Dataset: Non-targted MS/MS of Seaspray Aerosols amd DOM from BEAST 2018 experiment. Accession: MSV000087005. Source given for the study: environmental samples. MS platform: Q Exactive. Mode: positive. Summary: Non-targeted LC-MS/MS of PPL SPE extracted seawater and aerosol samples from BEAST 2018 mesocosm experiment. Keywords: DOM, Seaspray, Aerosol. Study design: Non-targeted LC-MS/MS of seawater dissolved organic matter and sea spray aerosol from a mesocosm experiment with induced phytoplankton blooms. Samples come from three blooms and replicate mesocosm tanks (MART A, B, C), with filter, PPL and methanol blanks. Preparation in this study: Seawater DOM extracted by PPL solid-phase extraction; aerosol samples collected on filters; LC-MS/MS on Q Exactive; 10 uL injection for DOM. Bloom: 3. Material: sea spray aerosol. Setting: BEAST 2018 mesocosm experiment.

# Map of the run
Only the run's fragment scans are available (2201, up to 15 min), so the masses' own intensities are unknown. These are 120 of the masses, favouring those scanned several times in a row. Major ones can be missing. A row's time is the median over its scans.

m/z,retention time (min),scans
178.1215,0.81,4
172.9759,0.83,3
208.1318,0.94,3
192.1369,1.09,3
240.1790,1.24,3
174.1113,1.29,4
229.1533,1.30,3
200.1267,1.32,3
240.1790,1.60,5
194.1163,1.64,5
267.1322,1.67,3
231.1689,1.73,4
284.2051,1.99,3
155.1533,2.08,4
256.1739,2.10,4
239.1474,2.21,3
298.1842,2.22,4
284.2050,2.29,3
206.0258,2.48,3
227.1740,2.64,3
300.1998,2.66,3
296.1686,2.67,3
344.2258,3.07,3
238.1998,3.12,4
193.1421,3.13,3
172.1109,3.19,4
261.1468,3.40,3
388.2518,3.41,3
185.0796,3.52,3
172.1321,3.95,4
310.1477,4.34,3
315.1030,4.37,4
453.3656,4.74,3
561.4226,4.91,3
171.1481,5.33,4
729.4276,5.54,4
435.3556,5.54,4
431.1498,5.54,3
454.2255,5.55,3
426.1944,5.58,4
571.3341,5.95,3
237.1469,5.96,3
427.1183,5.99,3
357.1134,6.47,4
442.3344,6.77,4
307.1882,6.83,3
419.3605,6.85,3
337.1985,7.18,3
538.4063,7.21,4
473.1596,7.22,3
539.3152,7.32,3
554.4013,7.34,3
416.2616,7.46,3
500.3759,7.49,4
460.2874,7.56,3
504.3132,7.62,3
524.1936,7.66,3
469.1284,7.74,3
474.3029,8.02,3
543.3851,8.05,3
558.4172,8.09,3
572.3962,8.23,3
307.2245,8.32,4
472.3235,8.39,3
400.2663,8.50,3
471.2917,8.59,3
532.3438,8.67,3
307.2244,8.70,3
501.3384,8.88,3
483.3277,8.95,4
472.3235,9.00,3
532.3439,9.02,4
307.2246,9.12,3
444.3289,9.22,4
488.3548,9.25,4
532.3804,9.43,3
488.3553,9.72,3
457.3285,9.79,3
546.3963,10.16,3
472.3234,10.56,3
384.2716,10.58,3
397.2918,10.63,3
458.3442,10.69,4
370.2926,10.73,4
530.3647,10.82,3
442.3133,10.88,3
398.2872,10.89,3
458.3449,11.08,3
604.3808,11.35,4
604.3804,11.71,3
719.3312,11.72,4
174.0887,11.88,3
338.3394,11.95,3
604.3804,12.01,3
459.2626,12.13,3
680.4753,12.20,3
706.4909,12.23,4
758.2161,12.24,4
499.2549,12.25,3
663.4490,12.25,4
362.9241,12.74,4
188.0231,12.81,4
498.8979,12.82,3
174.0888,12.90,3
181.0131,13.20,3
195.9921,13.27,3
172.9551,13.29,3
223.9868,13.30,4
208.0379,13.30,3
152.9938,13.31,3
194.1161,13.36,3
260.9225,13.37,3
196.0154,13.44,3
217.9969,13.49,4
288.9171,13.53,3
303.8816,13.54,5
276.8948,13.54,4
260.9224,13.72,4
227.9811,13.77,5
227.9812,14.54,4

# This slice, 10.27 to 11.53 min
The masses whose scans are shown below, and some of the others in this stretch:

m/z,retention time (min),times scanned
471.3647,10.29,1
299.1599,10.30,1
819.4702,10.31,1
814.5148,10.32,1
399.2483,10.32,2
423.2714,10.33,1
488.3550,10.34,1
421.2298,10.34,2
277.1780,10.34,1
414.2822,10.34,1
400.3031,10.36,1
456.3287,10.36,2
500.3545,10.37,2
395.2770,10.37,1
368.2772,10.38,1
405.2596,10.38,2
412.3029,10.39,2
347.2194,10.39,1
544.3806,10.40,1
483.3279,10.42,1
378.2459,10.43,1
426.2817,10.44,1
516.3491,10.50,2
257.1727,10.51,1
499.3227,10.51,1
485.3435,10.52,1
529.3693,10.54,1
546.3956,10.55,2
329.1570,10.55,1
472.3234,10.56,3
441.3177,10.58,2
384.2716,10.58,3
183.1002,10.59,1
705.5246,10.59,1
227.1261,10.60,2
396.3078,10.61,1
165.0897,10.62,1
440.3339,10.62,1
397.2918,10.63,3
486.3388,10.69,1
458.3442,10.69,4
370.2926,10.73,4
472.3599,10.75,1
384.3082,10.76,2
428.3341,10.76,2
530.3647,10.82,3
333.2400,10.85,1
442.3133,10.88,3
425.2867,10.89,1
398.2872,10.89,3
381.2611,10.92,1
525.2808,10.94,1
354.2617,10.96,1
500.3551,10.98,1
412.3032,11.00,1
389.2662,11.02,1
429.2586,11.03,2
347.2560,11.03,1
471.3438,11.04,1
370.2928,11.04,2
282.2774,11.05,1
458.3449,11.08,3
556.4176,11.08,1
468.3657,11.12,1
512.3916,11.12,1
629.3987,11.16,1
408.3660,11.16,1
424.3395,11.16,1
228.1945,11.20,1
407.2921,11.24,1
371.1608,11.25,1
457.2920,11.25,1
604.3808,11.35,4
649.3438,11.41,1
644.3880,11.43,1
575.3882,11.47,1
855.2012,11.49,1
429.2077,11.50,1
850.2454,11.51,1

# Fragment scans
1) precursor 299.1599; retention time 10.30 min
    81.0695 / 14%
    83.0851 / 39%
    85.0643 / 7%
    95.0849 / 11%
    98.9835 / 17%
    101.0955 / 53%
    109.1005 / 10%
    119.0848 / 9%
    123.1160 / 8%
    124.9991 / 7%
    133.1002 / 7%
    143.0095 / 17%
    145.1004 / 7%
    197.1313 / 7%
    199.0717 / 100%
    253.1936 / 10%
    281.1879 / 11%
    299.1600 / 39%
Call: Composition C12H28O6P+; not identified further. Possibly formed in the source.

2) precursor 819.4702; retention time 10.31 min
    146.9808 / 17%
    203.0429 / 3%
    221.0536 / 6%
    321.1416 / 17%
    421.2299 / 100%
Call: Composition C36H78NaO14P2+; not identified further.

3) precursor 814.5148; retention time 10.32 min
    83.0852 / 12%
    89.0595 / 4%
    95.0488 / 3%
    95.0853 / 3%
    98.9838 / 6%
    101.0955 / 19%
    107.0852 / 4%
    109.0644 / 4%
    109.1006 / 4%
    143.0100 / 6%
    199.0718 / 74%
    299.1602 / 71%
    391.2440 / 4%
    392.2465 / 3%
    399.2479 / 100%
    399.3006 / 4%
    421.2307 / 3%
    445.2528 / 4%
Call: Likely Tri(butoxyethyl)phosphate, CCCCOCCOP(=O)(OCCOCCCC)OCCOCCCC (C18H39O7P, [2M+NH4]+). Likely class: Organic phosphoric acids and derivatives. This ion alone may not settle the call.

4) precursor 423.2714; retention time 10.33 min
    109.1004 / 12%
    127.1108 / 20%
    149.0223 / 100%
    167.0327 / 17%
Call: Ion formula probably C24H39O6+.

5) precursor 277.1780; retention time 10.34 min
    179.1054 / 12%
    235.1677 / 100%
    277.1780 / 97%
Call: Composition C17H25O3+; not identified further.

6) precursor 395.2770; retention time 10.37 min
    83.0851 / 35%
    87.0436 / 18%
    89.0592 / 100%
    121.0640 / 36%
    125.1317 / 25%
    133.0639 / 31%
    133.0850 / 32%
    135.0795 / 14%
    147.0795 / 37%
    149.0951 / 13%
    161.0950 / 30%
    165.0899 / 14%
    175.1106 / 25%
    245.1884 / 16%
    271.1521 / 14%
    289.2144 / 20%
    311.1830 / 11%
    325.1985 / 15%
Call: Composition C23H39O5+; not identified further.

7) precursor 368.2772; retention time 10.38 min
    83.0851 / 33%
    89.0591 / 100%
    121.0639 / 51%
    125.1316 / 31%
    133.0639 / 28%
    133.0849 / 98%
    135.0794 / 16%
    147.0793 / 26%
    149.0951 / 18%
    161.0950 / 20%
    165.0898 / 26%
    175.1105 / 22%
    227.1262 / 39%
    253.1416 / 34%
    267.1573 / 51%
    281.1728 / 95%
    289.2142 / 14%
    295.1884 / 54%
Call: Fragment formulas: 295.1884 C17H27O4+, 281.1728 C16H25O4+, 267.1573 C15H23O4+, 121.0639 C8H9O+. C21H38NO4+; most likely C21H34O4 as [M+NH4]+. No structure assigned.

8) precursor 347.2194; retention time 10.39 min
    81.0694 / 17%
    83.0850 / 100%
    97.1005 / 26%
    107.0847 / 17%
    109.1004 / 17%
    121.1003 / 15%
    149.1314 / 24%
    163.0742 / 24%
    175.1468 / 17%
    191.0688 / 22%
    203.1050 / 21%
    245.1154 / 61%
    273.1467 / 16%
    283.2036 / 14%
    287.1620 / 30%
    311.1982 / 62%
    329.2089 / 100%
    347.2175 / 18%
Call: Assigned ions: 329.2089 C21H29O3+, 311.1982 C21H27O2+, 83.0850 C6H11+. Composition C21H31O4+; not identified further.

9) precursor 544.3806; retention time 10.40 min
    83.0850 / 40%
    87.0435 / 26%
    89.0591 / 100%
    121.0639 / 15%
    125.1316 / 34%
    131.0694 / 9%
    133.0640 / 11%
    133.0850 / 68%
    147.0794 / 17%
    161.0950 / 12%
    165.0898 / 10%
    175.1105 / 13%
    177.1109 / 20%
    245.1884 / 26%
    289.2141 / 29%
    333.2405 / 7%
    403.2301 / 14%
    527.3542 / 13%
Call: Fragment formulas: 125.1316 C9H17+, 83.0850 C6H11+. C29H54NO8+; most likely C29H50O8 as [M+NH4]+. No structure assigned.

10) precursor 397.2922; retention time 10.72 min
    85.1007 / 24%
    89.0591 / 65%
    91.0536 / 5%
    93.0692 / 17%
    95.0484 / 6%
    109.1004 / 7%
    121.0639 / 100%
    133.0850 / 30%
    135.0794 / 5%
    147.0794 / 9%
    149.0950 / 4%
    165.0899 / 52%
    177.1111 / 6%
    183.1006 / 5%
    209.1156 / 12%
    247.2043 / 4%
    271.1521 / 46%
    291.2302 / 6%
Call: C23H41O5+; most likely C23H40O5 as [M+H]+. No structure assigned.
Candidates for C23H40O5 [M+H]+, with the chance of each:
- 25% CCCCCCC(C)(C)c1ccc(OCCOCCOCCOCCO)cc1
- 19% nonoxynol 4, CCCCCCCCCc1ccc(OCCOCCOCCOCCO)cc1
- 56% other

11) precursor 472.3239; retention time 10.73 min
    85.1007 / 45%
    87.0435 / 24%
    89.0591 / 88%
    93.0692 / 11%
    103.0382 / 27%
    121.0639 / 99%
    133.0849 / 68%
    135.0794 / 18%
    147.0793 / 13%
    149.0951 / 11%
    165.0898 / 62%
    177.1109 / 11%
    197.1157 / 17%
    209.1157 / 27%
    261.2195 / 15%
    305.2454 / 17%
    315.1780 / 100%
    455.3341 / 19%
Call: Fragments: 315.1780 C16H27O6+, 121.0639 C8H9O+. Ion formula probably C25H46NO7+.
Candidates for C25H42O7 [M+NH4]+, with the chance of each:
- 10% CCCCCCCCCc1ccc(OCCOCCOCCOCCOCC(=O)O)cc1
- 90% other

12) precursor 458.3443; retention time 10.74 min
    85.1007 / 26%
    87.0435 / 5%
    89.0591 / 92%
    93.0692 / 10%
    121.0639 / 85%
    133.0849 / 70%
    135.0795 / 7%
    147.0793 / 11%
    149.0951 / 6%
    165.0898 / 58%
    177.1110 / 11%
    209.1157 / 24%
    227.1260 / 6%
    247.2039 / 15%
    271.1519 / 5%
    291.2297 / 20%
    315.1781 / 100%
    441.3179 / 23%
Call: Losses from the precursor: NH3 to 441.3179. C25H48NO6+; most likely C25H44O6 as [M+NH4]+. No structure assigned. Likely class: Benzene and substituted derivatives.
Candidates for C25H44O6 [M+NH4]+, with the chance of each:
- 28% CCCCCCC(C)(C)c1ccc(OCCOCCOCCOCCOCCO)cc1
- 14% CCCCCCCCCc1ccc(OCCOCCOCCOCCOCCO)cc1
- 58% other

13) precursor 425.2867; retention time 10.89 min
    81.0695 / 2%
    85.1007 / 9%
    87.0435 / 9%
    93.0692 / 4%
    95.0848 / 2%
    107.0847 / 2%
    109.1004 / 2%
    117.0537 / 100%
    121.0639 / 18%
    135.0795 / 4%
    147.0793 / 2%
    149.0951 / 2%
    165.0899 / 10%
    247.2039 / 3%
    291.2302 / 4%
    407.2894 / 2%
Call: [M+H]+ of C24H40O6; a weak lead is CCCCCCCCCc1ccc(OCCOCCOCCOCC(=O)OC)cc1 or something close to it.
Candidates for C24H40O6 [M+H]+, with the chance of each:
- 18% CCCCCCCCCc1ccc(OCCOCCOCCOCC(=O)OC)cc1
- 4% CCCCCCCCCc1ccc(OCCOCCOCCOCCC(=O)O)cc1
- 78% other

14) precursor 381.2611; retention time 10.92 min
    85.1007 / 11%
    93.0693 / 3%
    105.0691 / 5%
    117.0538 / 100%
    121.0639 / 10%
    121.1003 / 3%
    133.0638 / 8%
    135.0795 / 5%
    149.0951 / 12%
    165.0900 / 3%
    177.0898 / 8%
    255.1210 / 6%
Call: Fragments: 177.0898 C11H13O2+, 149.0951 C10H13O+, 133.0638 C9H9O+, 121.0639 C8H9O+, 117.0538 C5H9O3+, 85.1007 C6H13+. Composition C22H37O5+; not identified further.

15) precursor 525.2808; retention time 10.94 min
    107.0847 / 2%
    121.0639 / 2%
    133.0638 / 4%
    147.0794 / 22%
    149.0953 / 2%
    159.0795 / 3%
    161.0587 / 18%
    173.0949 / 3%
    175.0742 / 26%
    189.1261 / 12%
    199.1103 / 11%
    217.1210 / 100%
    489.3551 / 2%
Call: Candidate ion formulas, none certain: C31H41O7+, score 0.85. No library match.

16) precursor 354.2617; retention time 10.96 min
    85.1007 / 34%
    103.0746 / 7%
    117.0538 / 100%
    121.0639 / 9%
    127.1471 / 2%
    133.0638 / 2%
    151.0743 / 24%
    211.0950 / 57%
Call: Fragments: 211.0950 C11H15O4+, 117.0538 C5H9O3+. Composition C20H36NO4+; not identified further.

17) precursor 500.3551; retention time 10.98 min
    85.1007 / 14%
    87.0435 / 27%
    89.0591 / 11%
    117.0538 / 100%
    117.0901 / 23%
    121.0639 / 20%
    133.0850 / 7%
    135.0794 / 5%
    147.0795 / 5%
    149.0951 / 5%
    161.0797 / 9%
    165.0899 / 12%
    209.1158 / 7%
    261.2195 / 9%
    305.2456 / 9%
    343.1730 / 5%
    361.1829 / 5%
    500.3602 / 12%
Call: Composition C27H50NO7+; not identified further.

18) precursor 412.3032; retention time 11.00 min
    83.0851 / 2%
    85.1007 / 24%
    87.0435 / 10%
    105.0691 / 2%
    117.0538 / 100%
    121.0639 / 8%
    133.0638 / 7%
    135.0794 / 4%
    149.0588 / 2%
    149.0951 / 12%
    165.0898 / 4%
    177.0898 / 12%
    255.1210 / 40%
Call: Composition C23H42NO5+; not identified further.

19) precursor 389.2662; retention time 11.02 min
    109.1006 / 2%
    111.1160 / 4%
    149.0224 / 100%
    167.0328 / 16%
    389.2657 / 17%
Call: Composition C24H37O4+; not identified further.

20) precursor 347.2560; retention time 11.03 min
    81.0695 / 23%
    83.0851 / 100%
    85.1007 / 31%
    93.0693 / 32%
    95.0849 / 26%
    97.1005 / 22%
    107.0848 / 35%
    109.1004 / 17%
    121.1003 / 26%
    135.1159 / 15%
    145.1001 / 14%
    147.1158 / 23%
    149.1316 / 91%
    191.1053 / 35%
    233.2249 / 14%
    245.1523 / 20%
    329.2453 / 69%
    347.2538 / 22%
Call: Composition C22H35O3+; not identified further.
Candidates for C22H34O3 [M+H]+, with the chance of each:
- 28% Demethylincisterol A4, CCC(C=CC(C)C1CCC2C3=CC(=O)OC3(O)CCC21C)C(C)C
- 5% Demethylincisterol A5, CC(=CC(C)C1CCC2C3=CC(=O)OC3(O)CCC21C)C(C)C(C)C
- 67% other

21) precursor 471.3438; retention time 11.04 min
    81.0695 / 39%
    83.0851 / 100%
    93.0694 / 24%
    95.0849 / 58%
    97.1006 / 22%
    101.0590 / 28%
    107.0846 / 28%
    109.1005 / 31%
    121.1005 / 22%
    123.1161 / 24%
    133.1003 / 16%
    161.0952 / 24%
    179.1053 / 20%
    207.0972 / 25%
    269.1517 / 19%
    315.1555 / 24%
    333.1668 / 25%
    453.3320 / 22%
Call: Composition C30H47O4+; not identified further.

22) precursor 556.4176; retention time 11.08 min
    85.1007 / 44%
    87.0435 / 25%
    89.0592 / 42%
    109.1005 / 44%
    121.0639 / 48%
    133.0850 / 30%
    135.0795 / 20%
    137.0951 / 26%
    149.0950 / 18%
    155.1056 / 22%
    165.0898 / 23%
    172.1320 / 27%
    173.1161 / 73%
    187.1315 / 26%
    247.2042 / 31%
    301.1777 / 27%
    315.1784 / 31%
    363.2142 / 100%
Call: Candidate ion formulas, none certain: C31H58NO7+, score 0.72. If C31H58NO7+: peaks explained: 315.1784 C16H27O6+, 247.2042 C17H27O+, 173.1161 C9H17O3+, 121.0639 C8H9O+, 109.1005 C8H13+, 85.1007 C6H13+. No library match.

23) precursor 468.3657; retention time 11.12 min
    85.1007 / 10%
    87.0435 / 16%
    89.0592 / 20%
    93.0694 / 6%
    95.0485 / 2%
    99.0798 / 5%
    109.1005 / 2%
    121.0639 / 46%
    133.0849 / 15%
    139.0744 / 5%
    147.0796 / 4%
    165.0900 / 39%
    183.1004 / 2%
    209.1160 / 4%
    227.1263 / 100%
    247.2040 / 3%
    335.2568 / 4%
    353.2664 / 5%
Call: Fragments: 227.1263 C12H19O4+, 165.0900 C10H13O2+, 121.0639 C8H9O+, 93.0694 C7H9+, 87.0435 C4H7O2+, 85.1007 C6H13+. C27H50NO5+; most likely C27H46O5 as [M+NH4]+. No structure assigned.

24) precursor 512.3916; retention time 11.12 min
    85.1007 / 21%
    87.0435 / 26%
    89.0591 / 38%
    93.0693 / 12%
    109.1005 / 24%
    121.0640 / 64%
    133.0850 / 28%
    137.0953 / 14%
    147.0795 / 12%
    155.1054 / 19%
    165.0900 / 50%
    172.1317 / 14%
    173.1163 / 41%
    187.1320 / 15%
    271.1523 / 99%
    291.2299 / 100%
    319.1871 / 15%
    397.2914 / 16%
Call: Ion formula probably C29H54NO6+.

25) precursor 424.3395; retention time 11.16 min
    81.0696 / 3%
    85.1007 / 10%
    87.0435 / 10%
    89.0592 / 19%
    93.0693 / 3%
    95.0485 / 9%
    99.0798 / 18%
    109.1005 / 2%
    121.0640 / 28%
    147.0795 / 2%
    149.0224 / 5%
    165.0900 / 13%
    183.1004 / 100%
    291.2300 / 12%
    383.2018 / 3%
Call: C25H46NO4+; most likely C25H42O4 as [M+NH4]+. No structure assigned.

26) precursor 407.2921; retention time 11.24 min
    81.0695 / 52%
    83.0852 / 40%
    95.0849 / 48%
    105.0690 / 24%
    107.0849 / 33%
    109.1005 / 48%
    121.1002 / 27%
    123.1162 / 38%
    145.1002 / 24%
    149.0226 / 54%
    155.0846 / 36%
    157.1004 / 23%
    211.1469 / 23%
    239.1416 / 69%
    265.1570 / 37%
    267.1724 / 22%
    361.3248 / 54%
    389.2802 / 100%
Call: Fragments with one fitting formula: 123.1162 C9H15+, 109.1005 C8H13+, 95.0849 C7H11+, 83.0852 C6H11+, 81.0695 C6H9+. No confident formula. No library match.

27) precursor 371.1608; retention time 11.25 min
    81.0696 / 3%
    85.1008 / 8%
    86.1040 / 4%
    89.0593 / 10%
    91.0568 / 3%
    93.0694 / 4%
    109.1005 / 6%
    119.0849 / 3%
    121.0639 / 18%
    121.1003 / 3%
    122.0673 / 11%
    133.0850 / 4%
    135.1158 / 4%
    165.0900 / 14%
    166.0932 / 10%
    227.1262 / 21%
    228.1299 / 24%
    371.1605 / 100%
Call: Fragments with one fitting formula: 121.0639 C8H9O+, 109.1005 C8H13+, 93.0694 C7H9+, 89.0593 C4H9O2+, 85.1008 C6H13+. No confident formula. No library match.

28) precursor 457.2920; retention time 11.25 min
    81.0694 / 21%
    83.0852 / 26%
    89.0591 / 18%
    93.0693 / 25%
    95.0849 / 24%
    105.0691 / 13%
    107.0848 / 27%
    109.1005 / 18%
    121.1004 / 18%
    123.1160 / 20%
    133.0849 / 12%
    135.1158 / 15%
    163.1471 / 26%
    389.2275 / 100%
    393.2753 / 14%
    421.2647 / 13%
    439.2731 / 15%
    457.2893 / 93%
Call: Losses from the precursor: CH2O2 + H2O to 393.2753. Ion formula probably C28H41O5+. This scan alone may not settle the call.

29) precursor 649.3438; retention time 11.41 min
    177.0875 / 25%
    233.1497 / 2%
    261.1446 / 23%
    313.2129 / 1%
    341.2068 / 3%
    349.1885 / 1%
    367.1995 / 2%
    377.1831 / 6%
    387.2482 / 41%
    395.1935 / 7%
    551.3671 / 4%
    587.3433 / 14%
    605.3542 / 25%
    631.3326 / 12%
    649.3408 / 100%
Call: Losses from the precursor: H2O to 631.3326, CO2 to 605.3542, H3PO4 to 551.3671. Candidate ion formulas, none certain: C33H55NaO9P+, score 0.14. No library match.

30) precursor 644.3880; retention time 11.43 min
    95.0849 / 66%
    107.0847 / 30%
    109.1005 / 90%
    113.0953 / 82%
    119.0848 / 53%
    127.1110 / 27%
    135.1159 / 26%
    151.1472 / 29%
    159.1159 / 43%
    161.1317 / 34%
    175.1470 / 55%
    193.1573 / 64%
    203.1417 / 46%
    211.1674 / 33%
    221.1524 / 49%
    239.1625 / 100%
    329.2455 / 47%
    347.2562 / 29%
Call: Fragments with one fitting formula: 159.1159 C12H15+, 119.0848 C9H11+, 113.0953 C7H13O+, 109.1005 C8H13+, 95.0849 C7H11+. Candidate ion formulas, none certain: C33H59NO9P+, score 0.44. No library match.

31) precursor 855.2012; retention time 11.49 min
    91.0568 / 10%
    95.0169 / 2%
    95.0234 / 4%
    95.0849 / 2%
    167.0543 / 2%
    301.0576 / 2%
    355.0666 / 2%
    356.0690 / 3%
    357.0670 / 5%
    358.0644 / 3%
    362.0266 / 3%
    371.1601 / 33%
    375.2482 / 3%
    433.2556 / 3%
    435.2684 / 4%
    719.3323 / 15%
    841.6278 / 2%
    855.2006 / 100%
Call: Fragments with one fitting formula: 95.0849 C7H11+, 95.0234 C4H3N2O+. No confident formula. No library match.

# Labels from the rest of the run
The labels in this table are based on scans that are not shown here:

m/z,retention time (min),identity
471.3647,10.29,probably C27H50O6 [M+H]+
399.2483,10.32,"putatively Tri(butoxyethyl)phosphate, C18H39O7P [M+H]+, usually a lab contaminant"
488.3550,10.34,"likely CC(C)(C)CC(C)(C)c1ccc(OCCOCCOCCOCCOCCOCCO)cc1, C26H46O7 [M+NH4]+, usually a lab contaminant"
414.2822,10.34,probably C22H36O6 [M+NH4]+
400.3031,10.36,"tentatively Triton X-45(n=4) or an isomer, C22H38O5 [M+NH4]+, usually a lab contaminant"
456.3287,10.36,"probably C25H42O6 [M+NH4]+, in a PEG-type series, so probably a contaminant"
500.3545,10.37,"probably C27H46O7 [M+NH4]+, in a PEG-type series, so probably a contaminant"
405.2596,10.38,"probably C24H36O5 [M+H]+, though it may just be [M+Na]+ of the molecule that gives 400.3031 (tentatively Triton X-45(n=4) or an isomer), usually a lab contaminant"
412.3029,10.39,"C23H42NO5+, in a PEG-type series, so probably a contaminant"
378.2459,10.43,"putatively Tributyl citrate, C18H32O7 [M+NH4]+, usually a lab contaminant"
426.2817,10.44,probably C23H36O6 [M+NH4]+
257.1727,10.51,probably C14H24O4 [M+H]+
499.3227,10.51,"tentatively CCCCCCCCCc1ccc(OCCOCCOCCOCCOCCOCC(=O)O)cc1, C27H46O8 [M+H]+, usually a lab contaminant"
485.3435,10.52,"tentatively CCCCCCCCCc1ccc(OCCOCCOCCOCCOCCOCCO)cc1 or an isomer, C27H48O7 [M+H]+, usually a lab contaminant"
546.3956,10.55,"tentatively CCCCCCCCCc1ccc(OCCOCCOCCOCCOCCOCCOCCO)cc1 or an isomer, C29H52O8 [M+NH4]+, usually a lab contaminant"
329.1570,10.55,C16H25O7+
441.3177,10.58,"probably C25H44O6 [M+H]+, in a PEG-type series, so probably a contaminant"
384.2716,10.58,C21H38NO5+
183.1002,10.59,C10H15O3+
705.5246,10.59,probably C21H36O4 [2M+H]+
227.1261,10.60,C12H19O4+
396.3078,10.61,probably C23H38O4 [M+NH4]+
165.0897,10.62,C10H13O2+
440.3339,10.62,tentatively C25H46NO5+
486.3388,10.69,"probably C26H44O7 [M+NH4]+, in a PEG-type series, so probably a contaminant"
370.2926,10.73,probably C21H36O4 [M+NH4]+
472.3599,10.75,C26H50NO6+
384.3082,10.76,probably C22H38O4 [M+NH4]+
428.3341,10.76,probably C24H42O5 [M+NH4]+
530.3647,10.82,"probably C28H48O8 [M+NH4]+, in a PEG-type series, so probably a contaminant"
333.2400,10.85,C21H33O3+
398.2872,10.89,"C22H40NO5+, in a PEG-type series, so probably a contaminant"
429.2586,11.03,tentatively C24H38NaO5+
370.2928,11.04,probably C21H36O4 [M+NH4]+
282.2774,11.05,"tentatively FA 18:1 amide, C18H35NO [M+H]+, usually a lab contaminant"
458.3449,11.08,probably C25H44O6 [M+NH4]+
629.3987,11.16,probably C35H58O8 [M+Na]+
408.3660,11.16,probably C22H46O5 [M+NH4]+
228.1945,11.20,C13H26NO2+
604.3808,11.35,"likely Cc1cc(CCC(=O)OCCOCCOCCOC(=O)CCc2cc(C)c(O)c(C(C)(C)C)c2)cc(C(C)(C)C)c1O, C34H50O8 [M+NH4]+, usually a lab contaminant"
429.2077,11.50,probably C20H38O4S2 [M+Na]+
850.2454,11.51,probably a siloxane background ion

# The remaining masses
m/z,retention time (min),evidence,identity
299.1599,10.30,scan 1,C12H28O6P+
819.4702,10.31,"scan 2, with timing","probably [2M+Na]+ of the molecule that gives 399.2483 (putatively Tri(butoxyethyl)phosphate), usually a lab contaminant"
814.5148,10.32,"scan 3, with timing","probably [2M+NH4]+ of the molecule that gives 399.2483 (putatively Tri(butoxyethyl)phosphate), usually a lab contaminant"
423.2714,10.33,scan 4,tentatively C24H39O6+
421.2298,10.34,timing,"probably [M+Na]+ of the molecule that gives 399.2483 (putatively Tri(butoxyethyl)phosphate), usually a lab contaminant"
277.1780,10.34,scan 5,C17H25O3+
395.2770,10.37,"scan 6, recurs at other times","C23H39O5+ (perhaps background, or a peak's tail)"
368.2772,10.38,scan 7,"probably C21H34O4 [M+NH4]+, in a PEG-type series, so probably a contaminant"
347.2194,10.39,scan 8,C21H31O4+
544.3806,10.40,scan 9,"probably C29H50O8 [M+NH4]+, in a PEG-type series, so probably a contaminant"
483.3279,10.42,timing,"probably [M+H]+ of the molecule that gives 500.3545 (C27H46O7), in a PEG-type series, so probably a contaminant"
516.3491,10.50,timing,"probably [M+NH4]+ of the molecule that gives 499.3227 (tentatively CCCCCCCCCc1ccc(OCCOCCOCCOCCOCCOCC(=O)O)cc1), usually a lab contaminant"
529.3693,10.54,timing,"probably [M+H]+ of the molecule that gives 546.3956 (tentatively CCCCCCCCCc1ccc(OCCOCCOCCOCCOCCOCCOCCO)cc1 or an isomer), usually a lab contaminant"
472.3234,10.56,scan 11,tentatively C25H46NO7+
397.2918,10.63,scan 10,"probably C23H40O5 [M+H]+, in a PEG-type series, so probably a contaminant"
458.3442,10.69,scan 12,probably C25H44O6 [M+NH4]+
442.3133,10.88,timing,"probably [M+NH4]+ of the molecule that gives 425.2867 (tentatively CCCCCCCCCc1ccc(OCCOCCOCCOCC(=O)OC)cc1 or an isomer), usually a lab contaminant"
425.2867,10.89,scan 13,"tentatively CCCCCCCCCc1ccc(OCCOCCOCCOCC(=O)OC)cc1 or an isomer, C24H40O6 [M+H]+, usually a lab contaminant"
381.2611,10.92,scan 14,C22H37O5+
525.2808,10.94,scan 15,no label
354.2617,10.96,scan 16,"C20H36NO4+, in a PEG-type series, so probably a contaminant"
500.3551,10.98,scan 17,C27H50NO7+
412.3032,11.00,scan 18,C23H42NO5+
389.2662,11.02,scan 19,C24H37O4+
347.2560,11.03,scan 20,C22H35O3+
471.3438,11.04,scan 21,C30H47O4+
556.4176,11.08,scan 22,no label
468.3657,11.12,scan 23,probably C27H46O5 [M+NH4]+
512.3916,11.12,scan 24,tentatively C29H54NO6+
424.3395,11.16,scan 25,probably C25H42O4 [M+NH4]+
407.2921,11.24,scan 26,no label
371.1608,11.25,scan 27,no label
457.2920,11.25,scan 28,tentatively C28H41O5+
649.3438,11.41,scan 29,no label
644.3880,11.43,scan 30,no label
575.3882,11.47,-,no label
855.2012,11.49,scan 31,no label

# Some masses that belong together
- At 10.32 min, 4 masses probably come from one molecule, putatively Tri(butoxyethyl)phosphate (C18H39O7P), usually a lab contaminant: 399.2483 [M+H]+, 421.2298 [M+Na]+, 819.4702 [2M+Na]+ and 814.5148 [2M+NH4]+.
- At 10.37 min, 2 masses probably come from one molecule, C27H46O7, in a PEG-type series, so probably a contaminant: 500.3545 [M+NH4]+ and 483.3279 [M+H]+.
- At 10.51 min, 2 masses probably come from one molecule, tentatively CCCCCCCCCc1ccc(OCCOCCOCCOCCOCCOCC(=O)O)cc1 (C27H46O8), usually a lab contaminant: 499.3227 [M+H]+ and 516.3491 [M+NH4]+.
- At 10.55 min, 2 masses probably come from one molecule, tentatively CCCCCCCCCc1ccc(OCCOCCOCCOCCOCCOCCOCCO)cc1 or an isomer (C29H52O8), usually a lab contaminant: 546.3956 [M+NH4]+ and 529.3693 [M+H]+.
- At 10.89 min, 2 masses probably come from one molecule, tentatively CCCCCCCCCc1ccc(OCCOCCOCCOCC(=O)OC)cc1 or an isomer (C24H40O6), usually a lab contaminant: 425.2867 [M+H]+ and 442.3133 [M+NH4]+.